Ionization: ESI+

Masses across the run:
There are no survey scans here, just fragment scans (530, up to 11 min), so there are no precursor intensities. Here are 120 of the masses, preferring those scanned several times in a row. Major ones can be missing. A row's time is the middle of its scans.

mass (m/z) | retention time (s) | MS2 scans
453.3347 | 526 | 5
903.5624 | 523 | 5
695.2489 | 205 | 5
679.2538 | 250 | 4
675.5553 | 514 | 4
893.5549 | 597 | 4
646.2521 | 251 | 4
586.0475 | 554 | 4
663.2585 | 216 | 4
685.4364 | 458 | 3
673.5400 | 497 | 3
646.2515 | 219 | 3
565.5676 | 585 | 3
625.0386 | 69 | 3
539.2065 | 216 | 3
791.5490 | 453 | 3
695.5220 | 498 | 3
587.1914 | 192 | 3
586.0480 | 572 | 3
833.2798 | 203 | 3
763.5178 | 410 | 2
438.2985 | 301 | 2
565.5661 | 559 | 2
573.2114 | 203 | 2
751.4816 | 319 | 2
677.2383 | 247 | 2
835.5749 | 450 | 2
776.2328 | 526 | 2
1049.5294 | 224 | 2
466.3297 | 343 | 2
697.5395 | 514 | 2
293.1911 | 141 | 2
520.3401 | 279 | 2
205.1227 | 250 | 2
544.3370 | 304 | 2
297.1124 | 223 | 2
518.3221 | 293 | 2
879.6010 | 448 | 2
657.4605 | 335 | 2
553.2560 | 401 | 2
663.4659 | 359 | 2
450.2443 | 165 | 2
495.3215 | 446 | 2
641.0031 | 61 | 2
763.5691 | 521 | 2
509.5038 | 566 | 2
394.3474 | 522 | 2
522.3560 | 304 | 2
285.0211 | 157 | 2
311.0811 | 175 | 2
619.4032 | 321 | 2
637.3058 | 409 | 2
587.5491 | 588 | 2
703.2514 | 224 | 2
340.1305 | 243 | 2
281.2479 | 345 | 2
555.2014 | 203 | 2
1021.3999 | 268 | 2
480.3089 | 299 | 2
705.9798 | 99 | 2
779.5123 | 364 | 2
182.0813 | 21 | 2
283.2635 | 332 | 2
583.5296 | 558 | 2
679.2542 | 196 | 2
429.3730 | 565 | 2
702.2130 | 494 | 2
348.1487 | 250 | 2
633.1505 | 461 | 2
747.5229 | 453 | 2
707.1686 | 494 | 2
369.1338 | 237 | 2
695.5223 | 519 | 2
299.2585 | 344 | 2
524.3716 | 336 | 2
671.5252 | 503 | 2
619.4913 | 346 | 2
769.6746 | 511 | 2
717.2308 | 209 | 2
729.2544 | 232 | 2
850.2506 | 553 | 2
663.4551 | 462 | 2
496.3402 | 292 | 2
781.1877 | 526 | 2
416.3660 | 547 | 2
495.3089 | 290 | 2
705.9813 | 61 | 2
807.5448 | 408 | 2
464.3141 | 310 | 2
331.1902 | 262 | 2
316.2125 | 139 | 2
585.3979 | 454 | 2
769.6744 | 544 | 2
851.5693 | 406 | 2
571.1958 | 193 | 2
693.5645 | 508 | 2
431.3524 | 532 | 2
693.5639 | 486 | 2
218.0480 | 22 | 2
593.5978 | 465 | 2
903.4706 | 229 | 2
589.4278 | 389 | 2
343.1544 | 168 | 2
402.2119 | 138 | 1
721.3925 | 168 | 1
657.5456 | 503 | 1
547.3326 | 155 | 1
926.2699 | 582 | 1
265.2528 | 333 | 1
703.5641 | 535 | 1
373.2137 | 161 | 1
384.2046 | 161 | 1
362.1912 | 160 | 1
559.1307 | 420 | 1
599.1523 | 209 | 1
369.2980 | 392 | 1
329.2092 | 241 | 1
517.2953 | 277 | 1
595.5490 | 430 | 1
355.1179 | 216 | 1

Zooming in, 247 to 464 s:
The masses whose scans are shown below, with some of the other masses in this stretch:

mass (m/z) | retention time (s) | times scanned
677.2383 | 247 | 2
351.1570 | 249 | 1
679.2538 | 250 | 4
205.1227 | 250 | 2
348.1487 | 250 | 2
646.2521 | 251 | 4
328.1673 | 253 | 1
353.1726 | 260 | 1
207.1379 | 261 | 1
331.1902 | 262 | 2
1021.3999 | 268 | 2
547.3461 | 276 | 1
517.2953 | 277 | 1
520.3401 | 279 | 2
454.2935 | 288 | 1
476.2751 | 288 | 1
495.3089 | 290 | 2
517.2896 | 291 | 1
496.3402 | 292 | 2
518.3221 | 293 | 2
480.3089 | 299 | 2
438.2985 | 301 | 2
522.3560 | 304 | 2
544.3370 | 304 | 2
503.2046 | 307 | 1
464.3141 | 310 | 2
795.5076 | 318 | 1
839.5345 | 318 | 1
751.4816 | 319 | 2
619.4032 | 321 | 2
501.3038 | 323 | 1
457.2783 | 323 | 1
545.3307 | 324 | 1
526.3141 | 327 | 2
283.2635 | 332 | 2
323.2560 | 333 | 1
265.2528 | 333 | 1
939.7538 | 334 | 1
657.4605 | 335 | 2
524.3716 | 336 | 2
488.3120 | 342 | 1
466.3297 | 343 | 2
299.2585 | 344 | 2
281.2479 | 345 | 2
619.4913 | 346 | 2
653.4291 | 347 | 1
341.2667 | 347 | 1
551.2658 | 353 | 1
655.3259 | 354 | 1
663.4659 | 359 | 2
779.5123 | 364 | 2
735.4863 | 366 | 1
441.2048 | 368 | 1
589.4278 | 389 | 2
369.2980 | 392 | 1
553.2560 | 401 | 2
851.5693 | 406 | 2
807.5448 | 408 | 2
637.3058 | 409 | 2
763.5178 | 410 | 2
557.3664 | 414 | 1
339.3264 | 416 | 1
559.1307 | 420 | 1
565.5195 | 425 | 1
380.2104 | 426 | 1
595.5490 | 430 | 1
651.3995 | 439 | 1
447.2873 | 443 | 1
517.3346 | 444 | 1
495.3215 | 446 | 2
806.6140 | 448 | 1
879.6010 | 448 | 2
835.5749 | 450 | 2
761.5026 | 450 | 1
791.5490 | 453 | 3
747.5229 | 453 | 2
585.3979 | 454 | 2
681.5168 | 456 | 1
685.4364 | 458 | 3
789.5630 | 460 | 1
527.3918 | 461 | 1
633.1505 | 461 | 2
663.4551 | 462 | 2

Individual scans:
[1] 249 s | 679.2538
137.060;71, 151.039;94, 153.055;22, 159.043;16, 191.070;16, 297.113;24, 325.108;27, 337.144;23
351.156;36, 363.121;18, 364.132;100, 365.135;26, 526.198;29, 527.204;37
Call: Small ions: 153.055 C8H9O3+, 137.060 C8H9O2+.

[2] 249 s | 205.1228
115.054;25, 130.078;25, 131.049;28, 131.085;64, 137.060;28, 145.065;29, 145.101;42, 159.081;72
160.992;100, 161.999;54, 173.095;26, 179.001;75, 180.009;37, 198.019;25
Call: Best ion formula, uncertain: C13H17O2+.
Peak formulas, by exact mass: 159.081: C11H11O+ loss of C2H6O; 145.101: C11H13+ loss of C2H4O2; 145.065: C10H9O+ loss of C3H8O; 137.060: C8H9O2+ loss of C5H8; 131.085: C10H11+ loss of C3H6O2; 131.049: C9H7O+ loss of C4H10O; 130.078: C10H10+•; 115.054: C9H7+ loss of C4H10O2

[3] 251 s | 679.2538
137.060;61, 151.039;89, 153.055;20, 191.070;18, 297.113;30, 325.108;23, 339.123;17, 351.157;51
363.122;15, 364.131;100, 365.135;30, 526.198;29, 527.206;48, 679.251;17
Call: Small ions: 153.055 C8H9O3+, 137.060 C8H9O2+. Formula candidates: C26H44N2NaO17+ 0.10.

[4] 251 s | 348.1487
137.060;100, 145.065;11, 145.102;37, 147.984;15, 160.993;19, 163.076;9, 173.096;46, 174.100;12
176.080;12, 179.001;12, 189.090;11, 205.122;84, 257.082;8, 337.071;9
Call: Small ions: 145.102 C11H13+, 137.060 C8H9O2+.

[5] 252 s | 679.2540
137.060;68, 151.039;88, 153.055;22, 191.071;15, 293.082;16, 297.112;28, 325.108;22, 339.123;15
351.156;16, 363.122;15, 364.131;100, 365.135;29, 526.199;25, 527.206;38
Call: Small ions: 153.055 C8H9O3+, 137.060 C8H9O2+. Formula candidates: C26H44N2NaO17+ 0.10.

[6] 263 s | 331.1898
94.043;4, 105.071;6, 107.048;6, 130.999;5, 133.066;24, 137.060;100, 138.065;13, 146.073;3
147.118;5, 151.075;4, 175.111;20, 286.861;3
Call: Likely dihydroguaiaretic acid, COc1cc(CC(C)C(C)Cc2ccc(O)c(OC)c2)ccc1O (C20H26O4, [M+H]+).
Peak formulas, by exact mass: 175.111: C12H15O+; 151.075: C9H11O2+; 137.060: C8H9O2+ (*Cc1ccc(O)c(OC)c1); 133.066: C9H9O+; 105.071: C8H9+
Ranked candidates for C20H26O4 [M+H]+: dihydroguaiaretic acid, COc1cc(CC(C)C(C)Cc2ccc(O)c(OC)c2)ccc1O (0.72); not listed (0.28)

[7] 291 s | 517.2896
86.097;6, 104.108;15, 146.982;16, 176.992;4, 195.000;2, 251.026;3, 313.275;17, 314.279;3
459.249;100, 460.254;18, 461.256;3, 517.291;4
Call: A weak lead: LPG O-18:2, C24H47O8P, [M+Na]+. Another ion of the same compound would help confirm this.
Peak formulas, by exact mass: 517.291: C24H47NaO8P+ precursor; 459.249: C21H41NaO7P+ loss of C3H6O; 313.275: C19H37O3+; 146.982: C2H5NaO4P+

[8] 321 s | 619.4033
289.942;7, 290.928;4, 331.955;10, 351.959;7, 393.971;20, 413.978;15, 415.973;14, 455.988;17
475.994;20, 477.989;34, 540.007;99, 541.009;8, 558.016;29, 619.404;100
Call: Best ion formula, uncertain: C30H60NaO11+. Some main peaks are unassigned, so the spectrum may be mixed.

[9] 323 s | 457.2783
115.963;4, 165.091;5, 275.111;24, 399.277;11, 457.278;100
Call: Tentatively CCCCCCCCCCCC(=O)OCCOCCOCCOCCOCC(=O)O or a related isomer (C22H42O8, [M+Na]+). Likely class: Carboxylic acids and derivatives. This scan alone may not settle the call.
Peak formulas, by exact mass: 457.278: C22H42NaO8+ precursor; 275.111: C10H20NaO7+; 165.091: C10H13O2+

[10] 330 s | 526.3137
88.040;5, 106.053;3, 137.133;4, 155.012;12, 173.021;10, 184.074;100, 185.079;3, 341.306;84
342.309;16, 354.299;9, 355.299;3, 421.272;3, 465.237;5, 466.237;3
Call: A weak lead: LPS 18:0, C24H48NO9P, [M+H]+.
Peak formulas, by exact mass: 341.306: C21H41O3+; 184.074: C5H15NO4P+; 173.021: C3H10O6P+; 88.040: C3H6NO2+

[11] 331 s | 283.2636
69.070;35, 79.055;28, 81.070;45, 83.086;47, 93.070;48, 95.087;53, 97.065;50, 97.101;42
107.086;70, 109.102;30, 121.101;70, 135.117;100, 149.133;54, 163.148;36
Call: Likely formula C18H34O2 ([M+H]+, ion C18H35O2+). Likely class: Fatty Acyls.
Peak formulas, by exact mass: 149.133: C11H17+; 135.117: C10H15+; 121.101: C9H13+; 109.102: C8H13+; 107.086: C8H11+; 97.101: C7H13+; 97.065: C6H9O+; 95.087: C7H11+; 93.070: C7H9+; 83.086: C6H11+; 81.070: C6H9+; 79.055: C6H7+; 69.070: C5H9+

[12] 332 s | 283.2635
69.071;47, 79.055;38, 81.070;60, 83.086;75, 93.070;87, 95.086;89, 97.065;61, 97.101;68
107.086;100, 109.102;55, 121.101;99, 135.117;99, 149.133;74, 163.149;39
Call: Likely formula C18H34O2 ([M+H]+, ion C18H35O2+). Likely class: Fatty Acyls.
Peak formulas, by exact mass: 149.133: C11H17+; 135.117: C10H15+; 121.101: C9H13+; 109.102: C8H13+; 107.086: C8H11+; 97.101: C7H13+; 97.065: C6H9O+; 95.086: C7H11+; 93.070: C7H9+; 83.086: C6H11+; 81.070: C6H9+; 79.055: C6H7+; 69.071: C5H9+

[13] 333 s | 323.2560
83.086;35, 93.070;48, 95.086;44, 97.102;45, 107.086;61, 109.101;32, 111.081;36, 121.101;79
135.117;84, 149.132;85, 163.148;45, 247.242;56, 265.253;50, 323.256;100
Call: Best ion formula, uncertain: C18H36NaO3+.
Peak formulas, by exact mass: 323.256: C18H36NaO3+ precursor; 265.253: C18H33O+; 247.242: C18H31+; 163.148: C12H19+; 149.132: C11H17+; 135.117: C10H15+; 121.101: C9H13+; 111.081: C7H11O+; 109.101: C8H13+; 107.086: C8H11+; 97.102: C7H13+; 95.086: C7H11+; 93.070: C7H9+; 83.086: C6H11+
Ranked candidates for C18H36O3 [M+Na]+: 18-hydroxyoctadecanoic acid, O=C(O)CCCCCCCCCCCCCCCCCO (0.24); 10(S)-Hydroxyoctadecanoic acid, CCCCCCCCC(O)CCCCCCCCC(=O)O (0.11); 9-hydroxy-octadecanoate, CCCCCCCCCC(O)CCCCCCCC(=O)O (0.04); 11-Hydroxystearic acid, CCCCCCCC(O)CCCCCCCCCC(=O)O (0.04); not listed (0.57)

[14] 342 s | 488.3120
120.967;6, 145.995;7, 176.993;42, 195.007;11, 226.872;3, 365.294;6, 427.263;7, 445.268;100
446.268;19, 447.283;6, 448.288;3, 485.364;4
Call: Ion formula C23H48NNaO6P+; adduct and structure open.

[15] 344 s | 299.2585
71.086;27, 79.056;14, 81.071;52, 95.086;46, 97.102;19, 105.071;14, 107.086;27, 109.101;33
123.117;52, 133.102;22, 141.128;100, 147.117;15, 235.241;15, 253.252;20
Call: [M+H]+ of C18H34O3; best candidate, uncertain: 10-Oxooctadecanoic acid, CCCCCCCCC(=O)CCCCCCCCC(=O)O. Likely class: Fatty Acyls.
Peak formulas, by exact mass: 235.241: C17H31+ loss of CH2O2 + H2O; 147.117: C11H15+; 141.128: C9H17O+; 133.102: C10H13+; 123.117: C9H15+; 109.101: C8H13+; 107.086: C8H11+; 105.071: C8H9+; 97.102: C7H13+; 95.086: C7H11+; 81.071: C6H9+; 71.086: C5H11+
Ranked candidates for C18H34O3 [M+H]+: 10-Oxooctadecanoic acid, CCCCCCCCC(=O)CCCCCCCCC(=O)O (0.65); not listed (0.35)

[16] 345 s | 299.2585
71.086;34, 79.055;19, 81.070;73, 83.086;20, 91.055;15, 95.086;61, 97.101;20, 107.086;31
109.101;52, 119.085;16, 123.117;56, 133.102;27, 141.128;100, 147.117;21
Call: [M+H]+ of C18H34O3; best candidate, uncertain: 10-Oxooctadecanoic acid, CCCCCCCCC(=O)CCCCCCCCC(=O)O. Likely class: Fatty Acyls.
Peak formulas, by exact mass: 147.117: C11H15+; 141.128: C9H17O+; 133.102: C10H13+; 123.117: C9H15+; 119.085: C9H11+; 109.101: C8H13+; 107.086: C8H11+; 97.101: C7H13+; 95.086: C7H11+; 91.055: C7H7+; 83.086: C6H11+; 81.070: C6H9+; 79.055: C6H7+; 71.086: C5H11+
Ranked candidates for C18H34O3 [M+H]+: 10-Oxooctadecanoic acid, CCCCCCCCC(=O)CCCCCCCCC(=O)O (0.65); not listed (0.35)

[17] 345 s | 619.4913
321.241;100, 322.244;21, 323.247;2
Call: Appears at about the same time as scan 15, and together they fit one molecule, C18H34O3, as [M+H]+ there and [2M+Na]+ here. So this ion is probably C36H68NaO6+.
Peak formulas, by exact mass: 321.241: C18H34NaO3+

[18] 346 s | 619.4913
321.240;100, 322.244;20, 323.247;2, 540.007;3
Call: Appears at about the same time as scan 15, and together they fit one molecule, C18H34O3, as [M+H]+ there and [2M+Na]+ here. The ion is then C36H68NaO6+.
Peak formulas, by exact mass: 321.240: C18H34NaO3+

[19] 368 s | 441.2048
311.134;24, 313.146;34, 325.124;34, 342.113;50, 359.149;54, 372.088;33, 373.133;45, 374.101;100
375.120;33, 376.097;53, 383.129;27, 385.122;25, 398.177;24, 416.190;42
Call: Reads as metal adduct ion.

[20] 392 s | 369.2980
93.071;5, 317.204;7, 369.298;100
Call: Best ion formula, uncertain: C20H42NaO4+. This scan alone may not settle the call.

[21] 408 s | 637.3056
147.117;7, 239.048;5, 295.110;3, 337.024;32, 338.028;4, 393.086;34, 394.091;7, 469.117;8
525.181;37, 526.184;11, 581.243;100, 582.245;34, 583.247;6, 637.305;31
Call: Best ion formula, uncertain: C33H51O8P2+.
Peak formulas, by exact mass: 637.305: C33H51O8P2+ precursor; 581.243: C29H43O8P2+ loss of C4H8; 525.181: C25H35O8P2+; 469.117: C21H27O8P2+; 393.086: C15H23O8P2+; 337.024: C11H15O8P2+; 239.048: C11H12O4P+; 147.117: C11H15+
Ranked candidates for C33H50O8P2 [M+H]+: CC(C)(C)c1ccc(OP2(=O)OCC3(CO2)COP(=O)(Oc2ccc(C(C)(C)C)cc2C(C)(C)C)OC3)c(C(C)(C)C)c1 (0.47); not listed (0.53)

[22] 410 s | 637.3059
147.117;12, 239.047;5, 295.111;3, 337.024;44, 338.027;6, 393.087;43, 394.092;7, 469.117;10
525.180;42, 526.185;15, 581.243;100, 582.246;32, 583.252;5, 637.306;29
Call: Best ion formula, uncertain: C33H51O8P2+.
Peak formulas, by exact mass: 637.306: C33H51O8P2+ precursor; 581.243: C29H43O8P2+ loss of C4H8; 525.180: C25H35O8P2+; 469.117: C21H27O8P2+; 393.087: C15H23O8P2+; 337.024: C11H15O8P2+; 239.047: C11H12O4P+; 147.117: C11H15+
Ranked candidates for C33H50O8P2 [M+H]+: CC(C)(C)c1ccc(OP2(=O)OCC3(CO2)COP(=O)(Oc2ccc(C(C)(C)C)cc2C(C)(C)C)OC3)c(C(C)(C)C)c1 (0.47); not listed (0.53)

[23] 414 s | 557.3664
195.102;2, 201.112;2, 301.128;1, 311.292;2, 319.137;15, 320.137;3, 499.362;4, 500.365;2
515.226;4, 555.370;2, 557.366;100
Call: Tentatively CCCCCCCCCCCCCCCC(=O)OCCOCCOCCOCCOCCOCC(=O)O or a related isomer (C28H54O9, [M+Na]+). This scan alone may not settle the call.
Peak formulas, by exact mass: 557.366: C28H54NaO9+ precursor; 499.362: C26H52NaO7+ loss of C2H2O2; 319.137: C12H24NaO8+; 301.128: C14H21O7+; 201.112: C10H17O4+; 195.102: C11H15O3+

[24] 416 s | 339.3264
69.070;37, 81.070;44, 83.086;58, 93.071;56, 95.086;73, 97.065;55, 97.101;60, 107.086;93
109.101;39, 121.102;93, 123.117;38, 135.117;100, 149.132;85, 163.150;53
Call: Likely formula C22H42O2 ([M+H]+, ion C22H43O2+).
Peak formulas, by exact mass: 149.132: C11H17+; 135.117: C10H15+; 123.117: C9H15+; 121.102: C9H13+; 109.101: C8H13+; 107.086: C8H11+; 97.101: C7H13+; 97.065: C6H9O+; 95.086: C7H11+; 83.086: C6H11+; 81.070: C6H9+; 69.070: C5H9+

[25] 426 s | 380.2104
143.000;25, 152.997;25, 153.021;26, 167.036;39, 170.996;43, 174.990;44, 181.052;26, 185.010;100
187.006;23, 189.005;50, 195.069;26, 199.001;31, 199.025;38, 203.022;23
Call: Reads as metal adduct ion.

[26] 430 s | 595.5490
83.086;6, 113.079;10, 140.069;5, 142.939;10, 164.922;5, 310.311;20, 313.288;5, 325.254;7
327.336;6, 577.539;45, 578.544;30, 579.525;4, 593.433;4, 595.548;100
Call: Neutral losses: H2O to 577.539. Small ions: 83.086 C6H11+.

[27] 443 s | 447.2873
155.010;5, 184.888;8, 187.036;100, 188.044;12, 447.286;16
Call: Ion formula C28H40NaO3+; adduct and structure open. This scan alone may not settle the call.

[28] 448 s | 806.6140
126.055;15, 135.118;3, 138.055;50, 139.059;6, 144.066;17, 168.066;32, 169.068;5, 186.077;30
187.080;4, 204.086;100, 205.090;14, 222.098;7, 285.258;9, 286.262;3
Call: Small ions: 168.066 C8H10NO3+, 138.055 C7H8NO2+.

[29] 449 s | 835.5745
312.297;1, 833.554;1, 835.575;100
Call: Best ion formula, uncertain: C42H84NaO14+. Another ion of the same compound would help confirm this.

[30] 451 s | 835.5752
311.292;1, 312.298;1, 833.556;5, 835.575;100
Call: Best ion formula, uncertain: C42H84NaO14+. Another ion of the same compound would help confirm this.

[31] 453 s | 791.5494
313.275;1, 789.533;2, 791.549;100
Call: Ion formula C40H80NaO13+; adduct and structure open. Another ion of the same compound would help confirm this.

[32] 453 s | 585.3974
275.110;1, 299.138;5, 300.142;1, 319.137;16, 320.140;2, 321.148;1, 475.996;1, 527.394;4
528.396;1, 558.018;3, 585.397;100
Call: [M+Na]+ of C30H58O9; probably CCCCCCCCCCCCCCCCCC(=O)OCCOCCOCCOCCOCCOCC(=O)O or a near isomer. Likely class: Carboxylic acids and derivatives.
Peak formulas, by exact mass: 585.397: C30H58NaO9+ precursor; 319.137: C12H24NaO8+

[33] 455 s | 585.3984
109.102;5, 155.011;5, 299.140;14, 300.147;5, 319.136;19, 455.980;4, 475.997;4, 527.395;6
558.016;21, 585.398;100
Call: Ion formula C30H58NaO9+; adduct and structure open. This scan alone may not settle the call.

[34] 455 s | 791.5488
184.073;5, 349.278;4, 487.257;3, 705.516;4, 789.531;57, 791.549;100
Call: Ion formula C40H80NaO13+; adduct and structure open. Another ion of the same compound would help confirm this.

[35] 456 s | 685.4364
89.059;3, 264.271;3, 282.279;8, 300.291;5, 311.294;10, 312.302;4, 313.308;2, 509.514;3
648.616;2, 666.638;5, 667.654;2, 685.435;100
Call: Ion formula C42H63NaO4P+; adduct and structure open. Another ion of the same compound would help confirm this.

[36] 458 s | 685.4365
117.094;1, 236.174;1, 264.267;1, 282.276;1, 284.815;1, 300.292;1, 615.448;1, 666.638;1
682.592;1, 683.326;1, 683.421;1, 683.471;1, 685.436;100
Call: Ion formula C42H63NaO4P+; adduct and structure open. Another ion of the same compound would help confirm this.

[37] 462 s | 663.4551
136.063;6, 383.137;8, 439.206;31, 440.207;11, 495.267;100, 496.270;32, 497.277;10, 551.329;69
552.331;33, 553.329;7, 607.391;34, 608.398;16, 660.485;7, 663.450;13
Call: Tris(2,4-di-tert-butylphenyl)phosphate, C42H63O4P, [M+H]+, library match (level 2). SMILES CC(C)(C)c1ccc(OP(=O)(Oc2ccc(C(C)(C)C)cc2C(C)(C)C)Oc2ccc(C(C)(C)C)cc2C(C)(C)C)c(C(C)(C)C)c1 Regioisomers cannot be ruled out by MS2. (Organic acids and derivatives / Organic phosphoric acids and derivatives).
Peak formulas, by exact mass: 663.450: C42H64O4P+ precursor; 607.391: C38H56O4P+ loss of C4H8; 551.329: C34H48O4P+; 495.267: C30H40O4P+

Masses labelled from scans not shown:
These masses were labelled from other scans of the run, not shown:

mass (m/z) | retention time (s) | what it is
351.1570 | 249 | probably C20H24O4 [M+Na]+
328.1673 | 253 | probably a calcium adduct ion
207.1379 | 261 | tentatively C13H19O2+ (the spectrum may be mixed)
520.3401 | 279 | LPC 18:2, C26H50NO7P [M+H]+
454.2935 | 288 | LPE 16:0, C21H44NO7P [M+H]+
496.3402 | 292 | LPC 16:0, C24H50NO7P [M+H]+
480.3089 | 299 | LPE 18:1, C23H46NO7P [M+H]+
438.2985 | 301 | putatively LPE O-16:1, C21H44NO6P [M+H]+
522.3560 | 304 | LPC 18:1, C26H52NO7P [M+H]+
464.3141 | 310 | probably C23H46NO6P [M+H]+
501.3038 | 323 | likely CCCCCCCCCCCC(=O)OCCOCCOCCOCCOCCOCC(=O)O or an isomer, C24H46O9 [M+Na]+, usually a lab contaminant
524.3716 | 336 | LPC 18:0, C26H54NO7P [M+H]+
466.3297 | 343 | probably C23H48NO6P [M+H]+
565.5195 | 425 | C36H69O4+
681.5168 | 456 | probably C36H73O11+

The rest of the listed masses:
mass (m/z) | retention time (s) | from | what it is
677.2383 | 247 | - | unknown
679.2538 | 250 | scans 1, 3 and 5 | unknown
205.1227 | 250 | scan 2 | tentatively C13H17O2+
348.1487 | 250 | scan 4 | unknown
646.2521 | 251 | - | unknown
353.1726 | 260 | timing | probably [M+Na]+ of the molecule that gives 331.1902 (likely dihydroguaiaretic acid)
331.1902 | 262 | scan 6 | likely dihydroguaiaretic acid, C20H26O4 [M+H]+
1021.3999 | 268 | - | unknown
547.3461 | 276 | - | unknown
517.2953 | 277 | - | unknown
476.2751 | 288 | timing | probably [M+Na]+ of the molecule that gives 454.2935 (LPE 16:0)
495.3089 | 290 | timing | probably [M+H]+ of the molecule that gives 517.2896 (tentatively LPG O-18:2)
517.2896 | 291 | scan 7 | tentatively LPG O-18:2, C24H47O8P [M+Na]+
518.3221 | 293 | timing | probably [M+Na]+ of the molecule that gives 496.3402 (LPC 16:0)
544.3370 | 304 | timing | probably [M+Na]+ of the molecule that gives 522.3560 (LPC 18:1)
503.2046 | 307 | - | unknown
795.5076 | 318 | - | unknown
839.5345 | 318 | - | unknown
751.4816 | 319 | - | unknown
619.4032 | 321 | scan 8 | tentatively C30H60NaO11+ (the spectrum may be mixed)
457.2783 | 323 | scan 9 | tentatively CCCCCCCCCCCC(=O)OCCOCCOCCOCCOCC(=O)O or an isomer, C22H42O8 [M+Na]+, usually a lab contaminant
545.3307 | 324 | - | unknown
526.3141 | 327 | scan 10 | tentatively LPS 18:0, C24H48NO9P [M+H]+
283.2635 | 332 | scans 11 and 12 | probably C18H34O2 [M+H]+
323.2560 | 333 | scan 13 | tentatively C18H36NaO3+
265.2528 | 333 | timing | probably [M+H-H2O]+ of the molecule that gives 283.2635 (C18H34O2)
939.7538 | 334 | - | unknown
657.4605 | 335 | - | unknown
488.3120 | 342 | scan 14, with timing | probably [M+Na]+ of the molecule that gives 466.3297 (C23H48NO6P)
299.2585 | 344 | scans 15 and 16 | tentatively 10-Oxooctadecanoic acid, C18H34O3 [M+H]+
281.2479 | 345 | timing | probably [M+H-H2O]+ of the molecule that gives 299.2585 (tentatively 10-Oxooctadecanoic acid)
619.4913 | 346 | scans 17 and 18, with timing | probably [2M+Na]+ of the molecule that gives 299.2585 (tentatively 10-Oxooctadecanoic acid)
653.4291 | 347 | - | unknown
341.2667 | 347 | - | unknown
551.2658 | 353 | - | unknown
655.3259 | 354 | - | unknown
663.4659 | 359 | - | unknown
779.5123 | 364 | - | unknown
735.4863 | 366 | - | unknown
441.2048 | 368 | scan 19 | probably a metal adduct ion
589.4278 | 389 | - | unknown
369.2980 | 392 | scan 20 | tentatively C20H42NaO4+
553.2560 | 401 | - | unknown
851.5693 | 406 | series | likely a PEG-type polymer or detergent, in a series 44.026 Da apart in neutral mass
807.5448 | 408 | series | likely a PEG-type polymer or detergent, in a series 44.026 Da apart in neutral mass
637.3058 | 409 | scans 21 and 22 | tentatively C33H51O8P2+
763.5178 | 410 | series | likely a PEG-type polymer or detergent, in a series 44.026 Da apart in neutral mass
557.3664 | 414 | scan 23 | tentatively CCCCCCCCCCCCCCCC(=O)OCCOCCOCCOCCOCCOCC(=O)O or an isomer, C28H54O9 [M+Na]+, usually a lab contaminant
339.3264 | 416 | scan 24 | probably C22H42O2 [M+H]+
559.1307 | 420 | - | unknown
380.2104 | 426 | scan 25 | probably a metal adduct ion
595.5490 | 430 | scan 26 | unknown
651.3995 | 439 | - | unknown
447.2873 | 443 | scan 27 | probably C28H40NaO3+
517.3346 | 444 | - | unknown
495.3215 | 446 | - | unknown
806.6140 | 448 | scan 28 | unknown
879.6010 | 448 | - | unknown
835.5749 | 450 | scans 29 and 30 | tentatively C42H84NaO14+
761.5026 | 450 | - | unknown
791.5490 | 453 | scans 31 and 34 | probably C40H80NaO13+
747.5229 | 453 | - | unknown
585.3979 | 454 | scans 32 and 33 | likely CCCCCCCCCCCCCCCCCC(=O)OCCOCCOCCOCCOCCOCC(=O)O or an isomer, C30H58O9 [M+Na]+, usually a lab contaminant
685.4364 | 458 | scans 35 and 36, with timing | probably [M+Na]+ of the molecule that gives 663.4551 (putatively Tris(2,4-di-tert-butylphenyl)phosphate), usually a lab contaminant
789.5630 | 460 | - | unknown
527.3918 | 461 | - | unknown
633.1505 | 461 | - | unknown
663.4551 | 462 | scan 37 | putatively Tris(2,4-di-tert-butylphenyl)phosphate, C42H63O4P [M+H]+, usually a lab contaminant

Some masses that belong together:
- At 262 s, 2 masses probably come from one molecule, likely dihydroguaiaretic acid (C20H26O4): 331.1902 [M+H]+ and 353.1726 [M+Na]+.
- At 288 s, 2 masses probably come from one molecule, LPE 16:0 (C21H44NO7P): 454.2935 [M+H]+ and 476.2751 [M+Na]+.
- At 291 s, 2 masses probably come from one molecule, tentatively LPG O-18:2 (C24H47O8P): 517.2896 [M+Na]+ and 495.3089 [M+H]+.
- At 292 s, 2 masses probably come from one molecule, LPC 16:0 (C24H50NO7P): 496.3402 [M+H]+ and 518.3221 [M+Na]+.
- At 304 s, 2 masses probably come from one molecule, LPC 18:1 (C26H52NO7P): 522.3560 [M+H]+ and 544.3370 [M+Na]+.
- At 332 s, 2 masses probably come from one molecule, C18H34O2: 283.2635 [M+H]+ and 265.2528 [M+H-H2O]+.
- At 343 s, 2 masses probably come from one molecule, C23H48NO6P: 466.3297 [M+H]+ and 488.3120 [M+Na]+.
- At 344 s, 3 masses probably come from one molecule, tentatively 10-Oxooctadecanoic acid (C18H34O3): 299.2585 [M+H]+, 281.2479 [M+H-H2O]+ and 619.4913 [2M+Na]+.
- At 462 s, 2 masses probably come from one molecule, putatively Tris(2,4-di-tert-butylphenyl)phosphate (C42H63O4P), usually a lab contaminant: 663.4551 [M+H]+ and 685.4364 [M+Na]+.